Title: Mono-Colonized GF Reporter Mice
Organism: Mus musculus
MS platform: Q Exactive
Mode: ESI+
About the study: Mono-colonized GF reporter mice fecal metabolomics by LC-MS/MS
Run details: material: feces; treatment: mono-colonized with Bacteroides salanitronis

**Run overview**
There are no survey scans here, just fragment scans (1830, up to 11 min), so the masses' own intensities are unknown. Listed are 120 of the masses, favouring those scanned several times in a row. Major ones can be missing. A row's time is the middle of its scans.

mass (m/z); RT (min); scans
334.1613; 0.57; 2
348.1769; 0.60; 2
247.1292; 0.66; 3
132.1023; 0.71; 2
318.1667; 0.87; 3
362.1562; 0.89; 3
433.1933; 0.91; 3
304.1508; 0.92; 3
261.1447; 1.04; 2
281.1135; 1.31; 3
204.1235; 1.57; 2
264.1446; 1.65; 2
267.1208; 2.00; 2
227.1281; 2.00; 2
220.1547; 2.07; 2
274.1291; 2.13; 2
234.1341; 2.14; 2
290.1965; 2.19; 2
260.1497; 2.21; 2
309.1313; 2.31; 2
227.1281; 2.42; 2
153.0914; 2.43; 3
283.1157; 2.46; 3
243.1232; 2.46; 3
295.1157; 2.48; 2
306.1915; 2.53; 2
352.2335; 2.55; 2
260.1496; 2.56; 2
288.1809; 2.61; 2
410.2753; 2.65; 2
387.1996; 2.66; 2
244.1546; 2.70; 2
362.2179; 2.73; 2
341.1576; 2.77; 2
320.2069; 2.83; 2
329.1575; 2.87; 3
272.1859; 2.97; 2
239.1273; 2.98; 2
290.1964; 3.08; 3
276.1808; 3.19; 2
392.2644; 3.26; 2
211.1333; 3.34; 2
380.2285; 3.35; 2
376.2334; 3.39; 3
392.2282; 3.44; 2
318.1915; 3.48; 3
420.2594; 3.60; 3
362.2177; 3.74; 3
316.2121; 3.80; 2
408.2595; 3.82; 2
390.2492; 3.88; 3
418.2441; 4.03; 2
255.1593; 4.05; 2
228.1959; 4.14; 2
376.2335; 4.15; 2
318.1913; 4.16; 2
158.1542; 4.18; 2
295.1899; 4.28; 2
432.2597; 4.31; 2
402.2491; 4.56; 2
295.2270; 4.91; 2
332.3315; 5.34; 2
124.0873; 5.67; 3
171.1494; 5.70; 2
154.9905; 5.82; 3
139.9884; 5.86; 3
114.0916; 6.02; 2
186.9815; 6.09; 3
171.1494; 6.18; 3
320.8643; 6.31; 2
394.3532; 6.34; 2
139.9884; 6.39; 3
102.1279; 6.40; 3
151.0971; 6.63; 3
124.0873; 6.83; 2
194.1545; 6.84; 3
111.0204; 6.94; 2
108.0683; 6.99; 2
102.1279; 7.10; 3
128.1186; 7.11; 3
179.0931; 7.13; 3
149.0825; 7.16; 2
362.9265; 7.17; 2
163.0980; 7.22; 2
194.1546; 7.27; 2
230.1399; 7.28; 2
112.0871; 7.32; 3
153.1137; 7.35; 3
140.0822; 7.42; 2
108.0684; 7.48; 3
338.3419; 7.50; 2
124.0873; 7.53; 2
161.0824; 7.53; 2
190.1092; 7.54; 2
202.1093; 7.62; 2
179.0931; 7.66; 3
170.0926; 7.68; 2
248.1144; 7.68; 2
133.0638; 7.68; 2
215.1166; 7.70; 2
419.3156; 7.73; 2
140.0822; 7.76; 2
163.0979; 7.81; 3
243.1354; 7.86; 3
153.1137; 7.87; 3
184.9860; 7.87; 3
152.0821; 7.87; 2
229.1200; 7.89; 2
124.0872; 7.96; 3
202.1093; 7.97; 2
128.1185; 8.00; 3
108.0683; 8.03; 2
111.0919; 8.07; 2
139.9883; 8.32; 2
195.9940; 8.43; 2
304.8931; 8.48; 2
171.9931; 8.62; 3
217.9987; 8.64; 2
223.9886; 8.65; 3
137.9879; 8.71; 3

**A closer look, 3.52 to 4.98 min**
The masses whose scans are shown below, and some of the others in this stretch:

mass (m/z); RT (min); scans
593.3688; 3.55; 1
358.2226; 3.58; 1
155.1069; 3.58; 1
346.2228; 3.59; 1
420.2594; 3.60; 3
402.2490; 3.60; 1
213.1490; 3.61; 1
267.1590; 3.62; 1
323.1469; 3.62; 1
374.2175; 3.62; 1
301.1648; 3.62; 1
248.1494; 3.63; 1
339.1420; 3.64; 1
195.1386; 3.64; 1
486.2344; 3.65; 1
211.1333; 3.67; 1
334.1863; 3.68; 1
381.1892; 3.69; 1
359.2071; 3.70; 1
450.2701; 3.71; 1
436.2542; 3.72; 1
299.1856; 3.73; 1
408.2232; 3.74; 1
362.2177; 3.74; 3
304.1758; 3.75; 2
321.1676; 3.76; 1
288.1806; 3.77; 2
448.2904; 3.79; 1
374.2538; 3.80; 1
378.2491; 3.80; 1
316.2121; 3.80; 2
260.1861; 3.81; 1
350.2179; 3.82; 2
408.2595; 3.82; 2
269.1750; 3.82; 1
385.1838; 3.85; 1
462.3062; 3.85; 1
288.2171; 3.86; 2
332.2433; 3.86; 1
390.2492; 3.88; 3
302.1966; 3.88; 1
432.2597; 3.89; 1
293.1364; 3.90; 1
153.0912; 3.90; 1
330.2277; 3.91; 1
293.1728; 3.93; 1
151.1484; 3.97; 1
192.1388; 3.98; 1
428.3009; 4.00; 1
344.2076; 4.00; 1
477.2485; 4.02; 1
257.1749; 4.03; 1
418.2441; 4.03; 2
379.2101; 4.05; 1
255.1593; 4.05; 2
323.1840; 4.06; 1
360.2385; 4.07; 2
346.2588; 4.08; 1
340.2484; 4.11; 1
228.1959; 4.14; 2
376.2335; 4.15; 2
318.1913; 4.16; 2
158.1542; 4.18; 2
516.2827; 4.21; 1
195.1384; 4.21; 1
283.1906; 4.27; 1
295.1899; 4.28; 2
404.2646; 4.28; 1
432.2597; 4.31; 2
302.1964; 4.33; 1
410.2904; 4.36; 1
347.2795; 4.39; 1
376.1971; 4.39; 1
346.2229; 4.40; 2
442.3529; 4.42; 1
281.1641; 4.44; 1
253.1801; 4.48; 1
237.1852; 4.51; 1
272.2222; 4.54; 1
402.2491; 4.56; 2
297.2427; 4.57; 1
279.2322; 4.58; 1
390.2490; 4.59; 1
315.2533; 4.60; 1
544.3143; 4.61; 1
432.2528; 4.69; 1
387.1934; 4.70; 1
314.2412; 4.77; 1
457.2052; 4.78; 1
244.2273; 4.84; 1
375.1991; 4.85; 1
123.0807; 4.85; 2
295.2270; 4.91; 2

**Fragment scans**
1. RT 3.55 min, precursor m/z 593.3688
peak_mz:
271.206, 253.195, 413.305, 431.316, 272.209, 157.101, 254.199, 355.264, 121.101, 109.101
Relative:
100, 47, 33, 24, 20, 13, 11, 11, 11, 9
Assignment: Ion C33H53O9+, likely [M+H]+ of C33H52O9; structure open. Estimated probability 0.91.
Peaks: 431.316 = C27H43O4+; 413.305 = C27H41O3+; 355.264 = C24H35O2+; 271.206 = C19H27O+; 253.195 = C19H25+; 157.101 = C12H13+; 121.101 = C9H13+; 109.101 = C8H13+

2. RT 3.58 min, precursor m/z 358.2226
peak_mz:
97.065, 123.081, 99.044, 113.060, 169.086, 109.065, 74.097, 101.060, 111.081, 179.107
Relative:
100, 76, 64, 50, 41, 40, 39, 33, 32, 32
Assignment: Ion formula probably C18H32NO6+. Estimated probability 0.89.
Peaks: 179.107 = C11H15O2+; 169.086 = C9H13O3+; 113.060 = C6H9O2+; 111.081 = C7H11O+; 109.065 = C7H9O+; 101.060 = C5H9O2+; 99.044 = C5H7O2+; 97.065 = C6H9O+

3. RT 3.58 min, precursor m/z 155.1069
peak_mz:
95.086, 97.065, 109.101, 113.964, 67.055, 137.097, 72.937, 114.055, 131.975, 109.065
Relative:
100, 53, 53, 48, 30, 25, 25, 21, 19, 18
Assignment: Ion C9H15O2+, likely [M+H]+ of C9H14O2; structure open. Estimated probability 0.95.
Peaks: 137.097 = C9H13O+ (H2O lost); 109.101 = C8H13+ (CH2O2 lost); 109.065 = C7H9O+ (C2H6O lost); 97.065 = C6H9O+ (C3H6O lost); 95.086 = C7H11+ (C2H4O2 lost); 67.055 = C5H7+ (C4H8O2 lost)

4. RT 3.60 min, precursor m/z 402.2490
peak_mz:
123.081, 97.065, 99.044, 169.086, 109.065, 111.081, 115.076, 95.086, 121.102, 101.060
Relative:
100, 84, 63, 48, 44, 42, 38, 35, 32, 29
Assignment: Ion formula probably C20H36NO7+. Estimated probability 0.80.
Peaks: 169.086 = C9H13O3+; 121.102 = C9H13+; 115.076 = C6H11O2+; 111.081 = C7H11O+; 109.065 = C7H9O+; 101.060 = C5H9O2+; 99.044 = C5H7O2+; 97.065 = C6H9O+; 95.086 = C7H11+

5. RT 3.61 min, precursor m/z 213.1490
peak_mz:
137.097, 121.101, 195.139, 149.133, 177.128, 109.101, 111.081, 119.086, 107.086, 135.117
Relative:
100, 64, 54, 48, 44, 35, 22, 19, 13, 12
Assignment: Ion formula C12H21O3+; adduct and structure open. Estimated probability 1.00.
Peaks: 195.139 = C12H19O2+ (H2O lost); 177.128 = C12H17O+ (2 H2O lost); 149.133 = C11H17+ (CH2O2 + H2O lost); 137.097 = C9H13O+ (C3H8O2 lost); 135.117 = C10H15+ (C2H6O3 lost); 121.101 = C9H13+ (C3H8O3 lost); 119.086 = C9H11+; 111.081 = C7H11O+; 109.101 = C8H13+; 107.086 = C8H11+

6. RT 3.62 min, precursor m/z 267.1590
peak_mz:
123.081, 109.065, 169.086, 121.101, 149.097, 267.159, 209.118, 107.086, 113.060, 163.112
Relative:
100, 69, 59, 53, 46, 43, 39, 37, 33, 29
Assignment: Ion formula C15H23O4+; adduct and structure open. Estimated probability 1.00.
Peaks: 267.159 = precursor; 209.118 = C12H17O3+ (C3H6O lost); 169.086 = C9H13O3+ (C6H10O lost); 163.112 = C11H15O+; 149.097 = C10H13O+; 121.101 = C9H13+; 113.060 = C6H9O2+; 109.065 = C7H9O+; 107.086 = C8H11+

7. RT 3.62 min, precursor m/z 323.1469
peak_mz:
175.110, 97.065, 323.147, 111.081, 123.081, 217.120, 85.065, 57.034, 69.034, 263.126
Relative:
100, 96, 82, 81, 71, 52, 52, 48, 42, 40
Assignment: Ion C15H24NaO6+, likely [M+Na]+ of C15H24O6; structure open. Another ion of the same compound would help confirm this. Estimated probability 0.80.
Peaks: 323.147 = precursor; 263.126 = C13H20NaO4+ (C2H4O2 lost); 217.120 = C12H18NaO2+; 175.110 = C10H16NaO+; 111.081 = C7H11O+; 97.065 = C6H9O+; 85.065 = C5H9O+; 69.034 = C4H5O+; 57.034 = C3H5O+

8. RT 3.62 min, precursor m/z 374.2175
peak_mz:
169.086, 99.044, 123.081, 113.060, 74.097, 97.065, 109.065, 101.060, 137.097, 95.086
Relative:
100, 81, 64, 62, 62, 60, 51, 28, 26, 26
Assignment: Ion formula C18H32NO7+; adduct and structure open. Estimated probability 0.93.
Peaks: 169.086 = C9H13O3+; 137.097 = C9H13O+; 113.060 = C6H9O2+; 109.065 = C7H9O+; 101.060 = C5H9O2+; 99.044 = C5H7O2+; 97.065 = C6H9O+; 95.086 = C7H11+

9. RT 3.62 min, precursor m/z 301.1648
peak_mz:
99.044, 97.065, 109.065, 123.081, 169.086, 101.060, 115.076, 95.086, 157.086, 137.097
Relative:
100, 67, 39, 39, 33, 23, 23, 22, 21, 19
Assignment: Elutes with scan 7, and together they fit one molecule, C15H24O6, as [M+Na]+ there and [M+H]+ here. That would make the ion C15H25O6+.
Peaks: 169.086 = C9H13O3+; 157.086 = C8H13O3+; 137.097 = C9H13O+; 115.076 = C6H11O2+; 109.065 = C7H9O+; 101.060 = C5H9O2+; 99.044 = C5H7O2+; 97.065 = C6H9O+; 95.086 = C7H11+

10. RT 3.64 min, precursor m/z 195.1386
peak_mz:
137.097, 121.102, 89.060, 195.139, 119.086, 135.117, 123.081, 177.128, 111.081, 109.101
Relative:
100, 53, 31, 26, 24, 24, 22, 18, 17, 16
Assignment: Ion formula C12H19O2+; adduct and structure open. Estimated probability 1.00.
Peaks: 195.139 = precursor; 177.128 = C12H17O+ (H2O lost); 137.097 = C9H13O+ (C3H6O lost); 135.117 = C10H15+ (C2H4O2 lost); 121.102 = C9H13+ (C3H6O2 lost); 119.086 = C9H11+ (C3H8O2 lost); 111.081 = C7H11O+ (C5H8O lost); 109.101 = C8H13+ (C4H6O2 lost)

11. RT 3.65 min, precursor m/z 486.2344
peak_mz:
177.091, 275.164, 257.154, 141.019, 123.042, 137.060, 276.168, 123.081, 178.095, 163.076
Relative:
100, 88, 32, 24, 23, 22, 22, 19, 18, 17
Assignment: Ion C23H36NO10+, likely [M+NH4]+ of C23H32O10; structure open. Estimated probability 0.93.
Peaks: 275.164 = C17H23O3+; 257.154 = C17H21O2+; 177.091 = C11H13O2+; 163.076 = C10H11O2+; 141.019 = C6H5O4+; 137.060 = C8H9O2+

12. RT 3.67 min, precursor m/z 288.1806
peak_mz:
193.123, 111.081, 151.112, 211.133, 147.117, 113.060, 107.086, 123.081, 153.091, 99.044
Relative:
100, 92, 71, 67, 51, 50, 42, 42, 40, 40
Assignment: Ion formula C14H26NO5+; adduct and structure open. Estimated probability 1.00.
Peaks: 211.133 = C12H19O3+ (C2H7NO2 lost); 193.123 = C12H17O2+; 153.091 = C9H13O2+; 151.112 = C10H15O+; 147.117 = C11H15+; 113.060 = C6H9O2+; 111.081 = C7H11O+; 107.086 = C8H11+; 99.044 = C5H7O2+

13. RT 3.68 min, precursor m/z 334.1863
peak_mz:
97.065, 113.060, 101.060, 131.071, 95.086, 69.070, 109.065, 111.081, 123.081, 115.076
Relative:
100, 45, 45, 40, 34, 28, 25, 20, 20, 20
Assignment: Ion formula C15H28NO7+; adduct and structure open. Estimated probability 0.98.
Peaks: 131.071 = C6H11O3+; 115.076 = C6H11O2+; 113.060 = C6H9O2+; 111.081 = C7H11O+; 109.065 = C7H9O+; 101.060 = C5H9O2+; 97.065 = C6H9O+; 95.086 = C7H11+; 69.070 = C5H9+

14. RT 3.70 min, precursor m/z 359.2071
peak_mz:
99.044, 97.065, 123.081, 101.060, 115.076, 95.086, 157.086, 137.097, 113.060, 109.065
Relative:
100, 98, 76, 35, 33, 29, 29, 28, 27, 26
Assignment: Ion formula C18H31O7+; adduct and structure open. Estimated probability 0.90.
Peaks: 157.086 = C8H13O3+; 137.097 = C9H13O+; 115.076 = C6H11O2+; 113.060 = C6H9O2+; 109.065 = C7H9O+; 101.060 = C5H9O2+; 99.044 = C5H7O2+; 97.065 = C6H9O+; 95.086 = C7H11+

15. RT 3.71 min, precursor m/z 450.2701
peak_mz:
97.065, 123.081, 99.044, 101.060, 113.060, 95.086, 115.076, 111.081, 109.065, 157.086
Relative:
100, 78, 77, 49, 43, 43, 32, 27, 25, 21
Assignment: Ion C21H40NO9+, likely [M+NH4]+ of C21H36O9; structure open. Estimated probability 0.97.
Peaks: 157.086 = C8H13O3+; 115.076 = C6H11O2+; 113.060 = C6H9O2+; 111.081 = C7H11O+; 109.065 = C7H9O+; 101.060 = C5H9O2+; 99.044 = C5H7O2+; 97.065 = C6H9O+; 95.086 = C7H11+

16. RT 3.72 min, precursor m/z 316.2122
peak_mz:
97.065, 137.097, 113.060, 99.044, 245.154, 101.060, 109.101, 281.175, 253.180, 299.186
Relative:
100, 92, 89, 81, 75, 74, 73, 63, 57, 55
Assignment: Ion formula C16H30NO5+; adduct and structure open. Estimated probability 1.00.
Peaks: 299.186 = C16H27O5+ (NH3 lost); 281.175 = C16H25O4+ (H2O + NH3 lost); 253.180 = C15H25O3+ (CH5NO2 lost); 245.154 = C16H21O2+; 137.097 = C9H13O+; 113.060 = C6H9O2+; 109.101 = C8H13+; 101.060 = C5H9O2+; 99.044 = C5H7O2+; 97.065 = C6H9O+

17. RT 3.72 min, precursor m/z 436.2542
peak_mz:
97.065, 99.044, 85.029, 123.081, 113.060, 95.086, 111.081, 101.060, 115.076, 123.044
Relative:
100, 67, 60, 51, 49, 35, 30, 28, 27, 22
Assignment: Ion C20H38NO9+, likely [M+NH4]+ of C20H34O9; structure open. Estimated probability 0.93.
Peaks: 123.044 = C7H7O2+; 115.076 = C6H11O2+; 113.060 = C6H9O2+; 111.081 = C7H11O+; 101.060 = C5H9O2+; 99.044 = C5H7O2+; 97.065 = C6H9O+; 95.086 = C7H11+; 85.029 = C4H5O2+

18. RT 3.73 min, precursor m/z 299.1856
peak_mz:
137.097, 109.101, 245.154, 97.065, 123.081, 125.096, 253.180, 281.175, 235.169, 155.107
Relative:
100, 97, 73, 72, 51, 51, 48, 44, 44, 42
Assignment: Ion formula C16H27O5+; adduct and structure open. Estimated probability 0.99.
Peaks: 281.175 = C16H25O4+ (H2O lost); 253.180 = C15H25O3+ (CH2O2 lost); 245.154 = C16H21O2+ (3 H2O lost); 235.169 = C15H23O2+ (CH2O2 + H2O lost); 155.107 = C9H15O2+; 137.097 = C9H13O+; 125.096 = C8H13O+; 109.101 = C8H13+; 97.065 = C6H9O+

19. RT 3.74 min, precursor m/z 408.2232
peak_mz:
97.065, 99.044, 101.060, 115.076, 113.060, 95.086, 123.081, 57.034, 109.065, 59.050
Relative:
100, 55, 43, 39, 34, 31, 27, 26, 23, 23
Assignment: Ion C18H34NO9+, likely [M+NH4]+ of C18H30O9; structure open. Estimated probability 0.98.
Peaks: 115.076 = C6H11O2+; 113.060 = C6H9O2+; 109.065 = C7H9O+; 101.060 = C5H9O2+; 99.044 = C5H7O2+; 97.065 = C6H9O+; 95.086 = C7H11+; 59.050 = C3H7O+; 57.034 = C3H5O+

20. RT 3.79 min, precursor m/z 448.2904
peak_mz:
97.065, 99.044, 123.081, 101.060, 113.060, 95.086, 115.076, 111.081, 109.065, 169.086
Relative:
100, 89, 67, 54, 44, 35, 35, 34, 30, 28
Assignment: Ion formula C22H42NO8+; adduct and structure open. Estimated probability 0.97.
Peaks: 169.086 = C9H13O3+; 115.076 = C6H11O2+; 113.060 = C6H9O2+; 111.081 = C7H11O+; 109.065 = C7H9O+; 101.060 = C5H9O2+; 99.044 = C5H7O2+; 97.065 = C6H9O+; 95.086 = C7H11+

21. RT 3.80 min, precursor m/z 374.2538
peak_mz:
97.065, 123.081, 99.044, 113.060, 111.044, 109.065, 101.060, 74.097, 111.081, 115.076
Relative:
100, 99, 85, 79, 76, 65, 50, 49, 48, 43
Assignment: Ion formula C19H36NO6+; adduct and structure open. Estimated probability 0.93.
Peaks: 115.076 = C6H11O2+; 113.060 = C6H9O2+; 111.081 = C7H11O+; 111.044 = C6H7O2+; 109.065 = C7H9O+; 101.060 = C5H9O2+; 99.044 = C5H7O2+; 97.065 = C6H9O+

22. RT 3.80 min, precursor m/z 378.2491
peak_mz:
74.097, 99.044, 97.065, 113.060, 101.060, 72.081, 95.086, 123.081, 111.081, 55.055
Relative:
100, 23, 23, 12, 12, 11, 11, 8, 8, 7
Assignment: Ion formula C18H36NO7+; adduct and structure open. Estimated probability 0.96.
Peaks: 113.060 = C6H9O2+; 111.081 = C7H11O+; 101.060 = C5H9O2+; 99.044 = C5H7O2+; 97.065 = C6H9O+; 95.086 = C7H11+; 55.055 = C4H7+

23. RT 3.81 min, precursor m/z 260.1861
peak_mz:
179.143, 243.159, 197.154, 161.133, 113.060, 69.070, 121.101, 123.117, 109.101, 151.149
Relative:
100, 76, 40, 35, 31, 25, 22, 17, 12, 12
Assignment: Ion formula C13H26NO4+; adduct and structure open. Estimated probability 1.00.
Peaks: 243.159 = C13H23O4+ (NH3 lost); 197.154 = C12H21O2+ (CH5NO2 lost); 179.143 = C12H19O+; 161.133 = C12H17+; 151.149 = C11H19+; 123.117 = C9H15+; 121.101 = C9H13+; 113.060 = C6H9O2+; 109.101 = C8H13+; 69.070 = C5H9+

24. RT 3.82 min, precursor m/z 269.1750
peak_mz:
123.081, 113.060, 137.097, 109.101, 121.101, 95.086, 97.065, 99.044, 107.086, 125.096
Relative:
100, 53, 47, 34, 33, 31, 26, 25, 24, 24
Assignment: Ion formula C15H25O4+; adduct and structure open. Estimated probability 1.00.
Peaks: 137.097 = C9H13O+; 125.096 = C8H13O+; 121.101 = C9H13+; 113.060 = C6H9O2+; 109.101 = C8H13+; 107.086 = C8H11+; 99.044 = C5H7O2+; 97.065 = C6H9O+; 95.086 = C7H11+

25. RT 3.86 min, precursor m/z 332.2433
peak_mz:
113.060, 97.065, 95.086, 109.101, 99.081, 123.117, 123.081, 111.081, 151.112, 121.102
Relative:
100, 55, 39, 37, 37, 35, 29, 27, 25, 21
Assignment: Ion formula C17H34NO5+; adduct and structure open. Another ion of the same compound would help confirm this. Estimated probability 0.91.
Peaks: 151.112 = C10H15O+; 123.117 = C9H15+; 121.102 = C9H13+; 113.060 = C6H9O2+; 111.081 = C7H11O+; 109.101 = C8H13+; 99.081 = C6H11O+; 97.065 = C6H9O+; 95.086 = C7H11+

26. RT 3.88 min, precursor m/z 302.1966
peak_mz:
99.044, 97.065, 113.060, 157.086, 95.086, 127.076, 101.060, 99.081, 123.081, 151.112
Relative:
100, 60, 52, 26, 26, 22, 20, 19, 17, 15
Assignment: Ion formula C15H28NO5+; adduct and structure open. Estimated probability 0.97.
Peaks: 157.086 = C8H13O3+; 151.112 = C10H15O+; 127.076 = C7H11O2+; 113.060 = C6H9O2+; 101.060 = C5H9O2+; 99.081 = C6H11O+; 99.044 = C5H7O2+; 97.065 = C6H9O+; 95.086 = C7H11+

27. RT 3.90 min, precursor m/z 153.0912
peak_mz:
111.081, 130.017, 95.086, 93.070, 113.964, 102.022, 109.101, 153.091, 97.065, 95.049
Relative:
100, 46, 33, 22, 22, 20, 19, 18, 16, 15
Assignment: Ion formula C9H13O2+; adduct and structure open. Estimated probability 1.00.
Peaks: 153.091 = precursor; 111.081 = C7H11O+ (C2H2O lost); 109.101 = C8H13+ (CO2 lost); 97.065 = C6H9O+ (C3H4O lost); 95.086 = C7H11+ (C2H2O2 lost); 95.049 = C6H7O+ (C3H6O lost); 93.070 = C7H9+ (C2H4O2 lost)

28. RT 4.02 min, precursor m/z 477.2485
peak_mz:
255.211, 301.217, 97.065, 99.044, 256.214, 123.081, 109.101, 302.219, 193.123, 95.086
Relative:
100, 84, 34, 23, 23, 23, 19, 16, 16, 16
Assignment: Ion formula probably C26H37O8+. Estimated probability 0.59.
Peaks: 301.217 = C20H29O2+; 255.211 = C19H27+; 193.123 = C12H17O2+; 109.101 = C8H13+; 99.044 = C5H7O2+; 97.065 = C6H9O+; 95.086 = C7H11+

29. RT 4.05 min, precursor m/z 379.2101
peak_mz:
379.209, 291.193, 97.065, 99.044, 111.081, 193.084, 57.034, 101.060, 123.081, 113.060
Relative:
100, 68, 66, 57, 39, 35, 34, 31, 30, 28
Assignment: Ion formula probably C19H32NaO6+. Another ion of the same compound would help confirm this. Estimated probability 0.66.
Peaks: 379.209 = precursor; 291.193 = C16H28NaO3+ (C3H4O3 lost); 193.084 = C9H14NaO3+; 113.060 = C6H9O2+; 111.081 = C7H11O+; 101.060 = C5H9O2+; 99.044 = C5H7O2+; 97.065 = C6H9O+; 57.034 = C3H5O+

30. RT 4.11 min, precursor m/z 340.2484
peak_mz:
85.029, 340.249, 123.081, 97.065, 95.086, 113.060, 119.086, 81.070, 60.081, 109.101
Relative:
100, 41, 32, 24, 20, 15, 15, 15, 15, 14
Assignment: Tentatively the lipid CAR 12:2 (C19H33NO4, [M+H]+). Estimated probability 0.54.
Peaks: 340.249 = precursor; 119.086 = C9H11+; 113.060 = C6H9O2+; 109.101 = C8H13+; 97.065 = C6H9O+; 95.086 = C7H11+; 85.029 = C4H5O2+; 81.070 = C6H9+; 60.081 = C3H10N+

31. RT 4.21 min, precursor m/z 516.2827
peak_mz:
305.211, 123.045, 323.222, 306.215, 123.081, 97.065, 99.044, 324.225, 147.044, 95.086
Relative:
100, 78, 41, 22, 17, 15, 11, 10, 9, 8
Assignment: Ion C25H42NO10+, likely [M+NH4]+ of C25H38O10; structure open. Estimated probability 0.78.
Peaks: 323.222 = C19H31O4+; 305.211 = C19H29O3+; 147.044 = C9H7O2+; 123.045 = C7H7O2+; 99.044 = C5H7O2+; 97.065 = C6H9O+; 95.086 = C7H11+

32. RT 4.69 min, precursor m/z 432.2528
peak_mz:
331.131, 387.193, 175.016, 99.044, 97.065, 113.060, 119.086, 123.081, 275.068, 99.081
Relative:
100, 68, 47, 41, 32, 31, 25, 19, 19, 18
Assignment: Low-mass fragments fit 119.086 C9H11+, 113.060 C6H9O2+, 99.081 C6H11O+, 99.044 C5H7O2+, 97.065 C6H9O+.

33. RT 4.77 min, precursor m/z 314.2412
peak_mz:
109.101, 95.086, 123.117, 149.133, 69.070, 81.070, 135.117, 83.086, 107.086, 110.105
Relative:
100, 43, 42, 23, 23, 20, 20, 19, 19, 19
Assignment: Ion formula probably C18H33O4+. What was isolated is the M+1 isotope of that ion. Estimated probability 0.76.

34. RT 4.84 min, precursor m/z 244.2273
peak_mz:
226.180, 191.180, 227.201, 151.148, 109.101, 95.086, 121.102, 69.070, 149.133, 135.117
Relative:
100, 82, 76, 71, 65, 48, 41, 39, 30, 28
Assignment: Ion formula C14H30NO2+; adduct and structure open. Estimated probability 0.97.
Peaks: 227.201 = C14H27O2+ (NH3 lost); 191.180 = C14H23+ (2 H2O + NH3 lost); 151.148 = C11H19+; 149.133 = C11H17+; 121.102 = C9H13+; 109.101 = C8H13+; 95.086 = C7H11+; 69.070 = C5H9+

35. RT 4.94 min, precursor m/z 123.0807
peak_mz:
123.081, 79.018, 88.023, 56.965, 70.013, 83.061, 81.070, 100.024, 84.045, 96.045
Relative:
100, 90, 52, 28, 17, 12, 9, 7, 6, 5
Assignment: Ion C8H11O+, likely [M+H]+ of C8H10O; structure open.

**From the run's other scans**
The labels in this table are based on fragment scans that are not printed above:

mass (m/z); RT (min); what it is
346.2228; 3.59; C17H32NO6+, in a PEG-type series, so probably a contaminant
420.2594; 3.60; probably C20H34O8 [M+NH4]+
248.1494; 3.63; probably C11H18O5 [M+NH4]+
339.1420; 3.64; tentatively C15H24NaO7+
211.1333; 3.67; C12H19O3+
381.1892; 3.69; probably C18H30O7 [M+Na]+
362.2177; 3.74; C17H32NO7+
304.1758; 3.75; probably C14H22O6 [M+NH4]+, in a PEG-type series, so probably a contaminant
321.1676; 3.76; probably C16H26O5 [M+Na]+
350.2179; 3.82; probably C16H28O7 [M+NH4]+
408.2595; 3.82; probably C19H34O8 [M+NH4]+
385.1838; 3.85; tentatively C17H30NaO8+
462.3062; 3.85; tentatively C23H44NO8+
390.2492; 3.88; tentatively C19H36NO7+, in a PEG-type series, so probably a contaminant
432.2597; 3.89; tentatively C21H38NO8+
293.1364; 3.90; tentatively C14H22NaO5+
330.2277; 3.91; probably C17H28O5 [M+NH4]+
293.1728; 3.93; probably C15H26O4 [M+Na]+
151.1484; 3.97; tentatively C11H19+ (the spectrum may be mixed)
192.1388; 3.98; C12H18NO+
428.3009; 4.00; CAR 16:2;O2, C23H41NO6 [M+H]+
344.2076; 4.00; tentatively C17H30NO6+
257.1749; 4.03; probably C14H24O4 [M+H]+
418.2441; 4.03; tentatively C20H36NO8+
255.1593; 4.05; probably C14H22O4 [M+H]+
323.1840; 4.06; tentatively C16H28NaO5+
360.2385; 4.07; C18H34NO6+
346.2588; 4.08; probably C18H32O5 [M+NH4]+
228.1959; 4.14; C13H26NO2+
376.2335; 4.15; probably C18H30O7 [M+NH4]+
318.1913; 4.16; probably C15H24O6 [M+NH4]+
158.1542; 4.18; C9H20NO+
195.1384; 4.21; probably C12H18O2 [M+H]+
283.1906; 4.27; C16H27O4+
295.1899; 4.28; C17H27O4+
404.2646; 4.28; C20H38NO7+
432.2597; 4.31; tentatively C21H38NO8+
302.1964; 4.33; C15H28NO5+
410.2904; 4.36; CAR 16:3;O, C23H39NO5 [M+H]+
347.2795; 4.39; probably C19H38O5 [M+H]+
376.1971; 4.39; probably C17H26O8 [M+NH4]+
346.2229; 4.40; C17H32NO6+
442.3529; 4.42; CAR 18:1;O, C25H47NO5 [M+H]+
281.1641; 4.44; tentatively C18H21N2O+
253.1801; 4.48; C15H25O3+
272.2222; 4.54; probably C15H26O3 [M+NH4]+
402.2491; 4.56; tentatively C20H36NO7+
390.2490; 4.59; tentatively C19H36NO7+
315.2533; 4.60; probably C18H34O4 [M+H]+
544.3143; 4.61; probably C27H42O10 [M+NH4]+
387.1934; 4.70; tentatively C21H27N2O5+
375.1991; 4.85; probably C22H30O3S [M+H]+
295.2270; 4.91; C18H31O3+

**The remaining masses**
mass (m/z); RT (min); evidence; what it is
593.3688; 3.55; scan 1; probably C33H52O9 [M+H]+
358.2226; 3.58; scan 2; tentatively C18H32NO6+
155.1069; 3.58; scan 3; probably C9H14O2 [M+H]+
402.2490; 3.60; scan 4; tentatively C20H36NO7+
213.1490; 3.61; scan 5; C12H21O3+
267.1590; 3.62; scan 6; C15H23O4+
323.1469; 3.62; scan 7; probably C15H24O6 [M+Na]+
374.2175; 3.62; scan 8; C18H32NO7+
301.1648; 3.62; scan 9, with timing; probably [M+H]+ of the molecule that gives 323.1469 (C15H24O6)
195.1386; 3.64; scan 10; C12H19O2+
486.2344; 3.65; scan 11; probably C23H32O10 [M+NH4]+
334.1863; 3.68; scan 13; C15H28NO7+
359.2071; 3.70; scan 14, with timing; probably [M+H]+ of the molecule that gives 381.1892 (C18H30O7)
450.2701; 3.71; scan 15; probably C21H36O9 [M+NH4]+
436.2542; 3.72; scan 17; probably C20H34O9 [M+NH4]+, in a PEG-type series, so probably a contaminant
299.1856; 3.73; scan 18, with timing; probably [M+H]+ of the molecule that gives 321.1676 (C16H26O5)
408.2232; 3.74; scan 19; probably C18H30O9 [M+NH4]+
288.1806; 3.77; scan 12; C14H26NO5+
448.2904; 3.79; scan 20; C22H42NO8+
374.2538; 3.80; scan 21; C19H36NO6+
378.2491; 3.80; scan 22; C18H36NO7+
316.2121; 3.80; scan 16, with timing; probably [M+NH4]+ of the molecule that gives 321.1676 (C16H26O5)
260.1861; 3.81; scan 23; C13H26NO4+
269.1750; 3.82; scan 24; C15H25O4+
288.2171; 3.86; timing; probably [M+NH4]+ of the molecule that gives 293.1728 (C15H26O4)
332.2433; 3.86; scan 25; probably C17H34NO5+
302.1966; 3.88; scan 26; C15H28NO5+, in a PEG-type series, so probably a contaminant
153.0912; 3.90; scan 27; C9H13O2+
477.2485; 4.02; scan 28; tentatively C26H37O8+
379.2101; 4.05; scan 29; tentatively C19H32NaO6+
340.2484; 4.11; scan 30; tentatively CAR 12:2, C19H33NO4 [M+H]+
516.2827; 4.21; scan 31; probably C25H38O10 [M+NH4]+
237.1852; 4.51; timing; probably [M+H-H2O]+ of the molecule that gives 272.2222 (C15H26O3)
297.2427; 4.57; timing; probably [M+H-H2O]+ of the molecule that gives 315.2533 (C18H34O4)
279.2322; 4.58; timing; probably [M+H-2H2O]+ of the molecule that gives 315.2533 (C18H34O4)
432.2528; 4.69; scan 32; no label
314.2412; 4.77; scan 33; perhaps an isotope peak of C18H33O4+
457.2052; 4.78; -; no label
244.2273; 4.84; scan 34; C14H30NO2+
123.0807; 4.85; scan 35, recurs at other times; probably C8H10O [M+H]+ (perhaps background, or a peak's tail)

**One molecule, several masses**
- At 3.62 min, 2 masses probably come from one molecule, C15H24O6: 323.1469 [M+Na]+ and 301.1648 [M+H]+.
- At 3.69 min, 2 masses probably come from one molecule, C18H30O7: 381.1892 [M+Na]+ and 359.2071 [M+H]+.
- At 3.76 min, 3 masses probably come from one molecule, C16H26O5: 321.1676 [M+Na]+, 299.1856 [M+H]+ and 316.2121 [M+NH4]+.
- At 3.93 min, 2 masses probably come from one molecule, C15H26O4: 293.1728 [M+Na]+ and 288.2171 [M+NH4]+.
- At 4.54 min, 2 masses probably come from one molecule, C15H26O3: 272.2222 [M+NH4]+ and 237.1852 [M+H-H2O]+.
- At 4.60 min, 3 masses probably come from one molecule, C18H34O4: 315.2533 [M+H]+, 297.2427 [M+H-H2O]+ and 279.2322 [M+H-2H2O]+.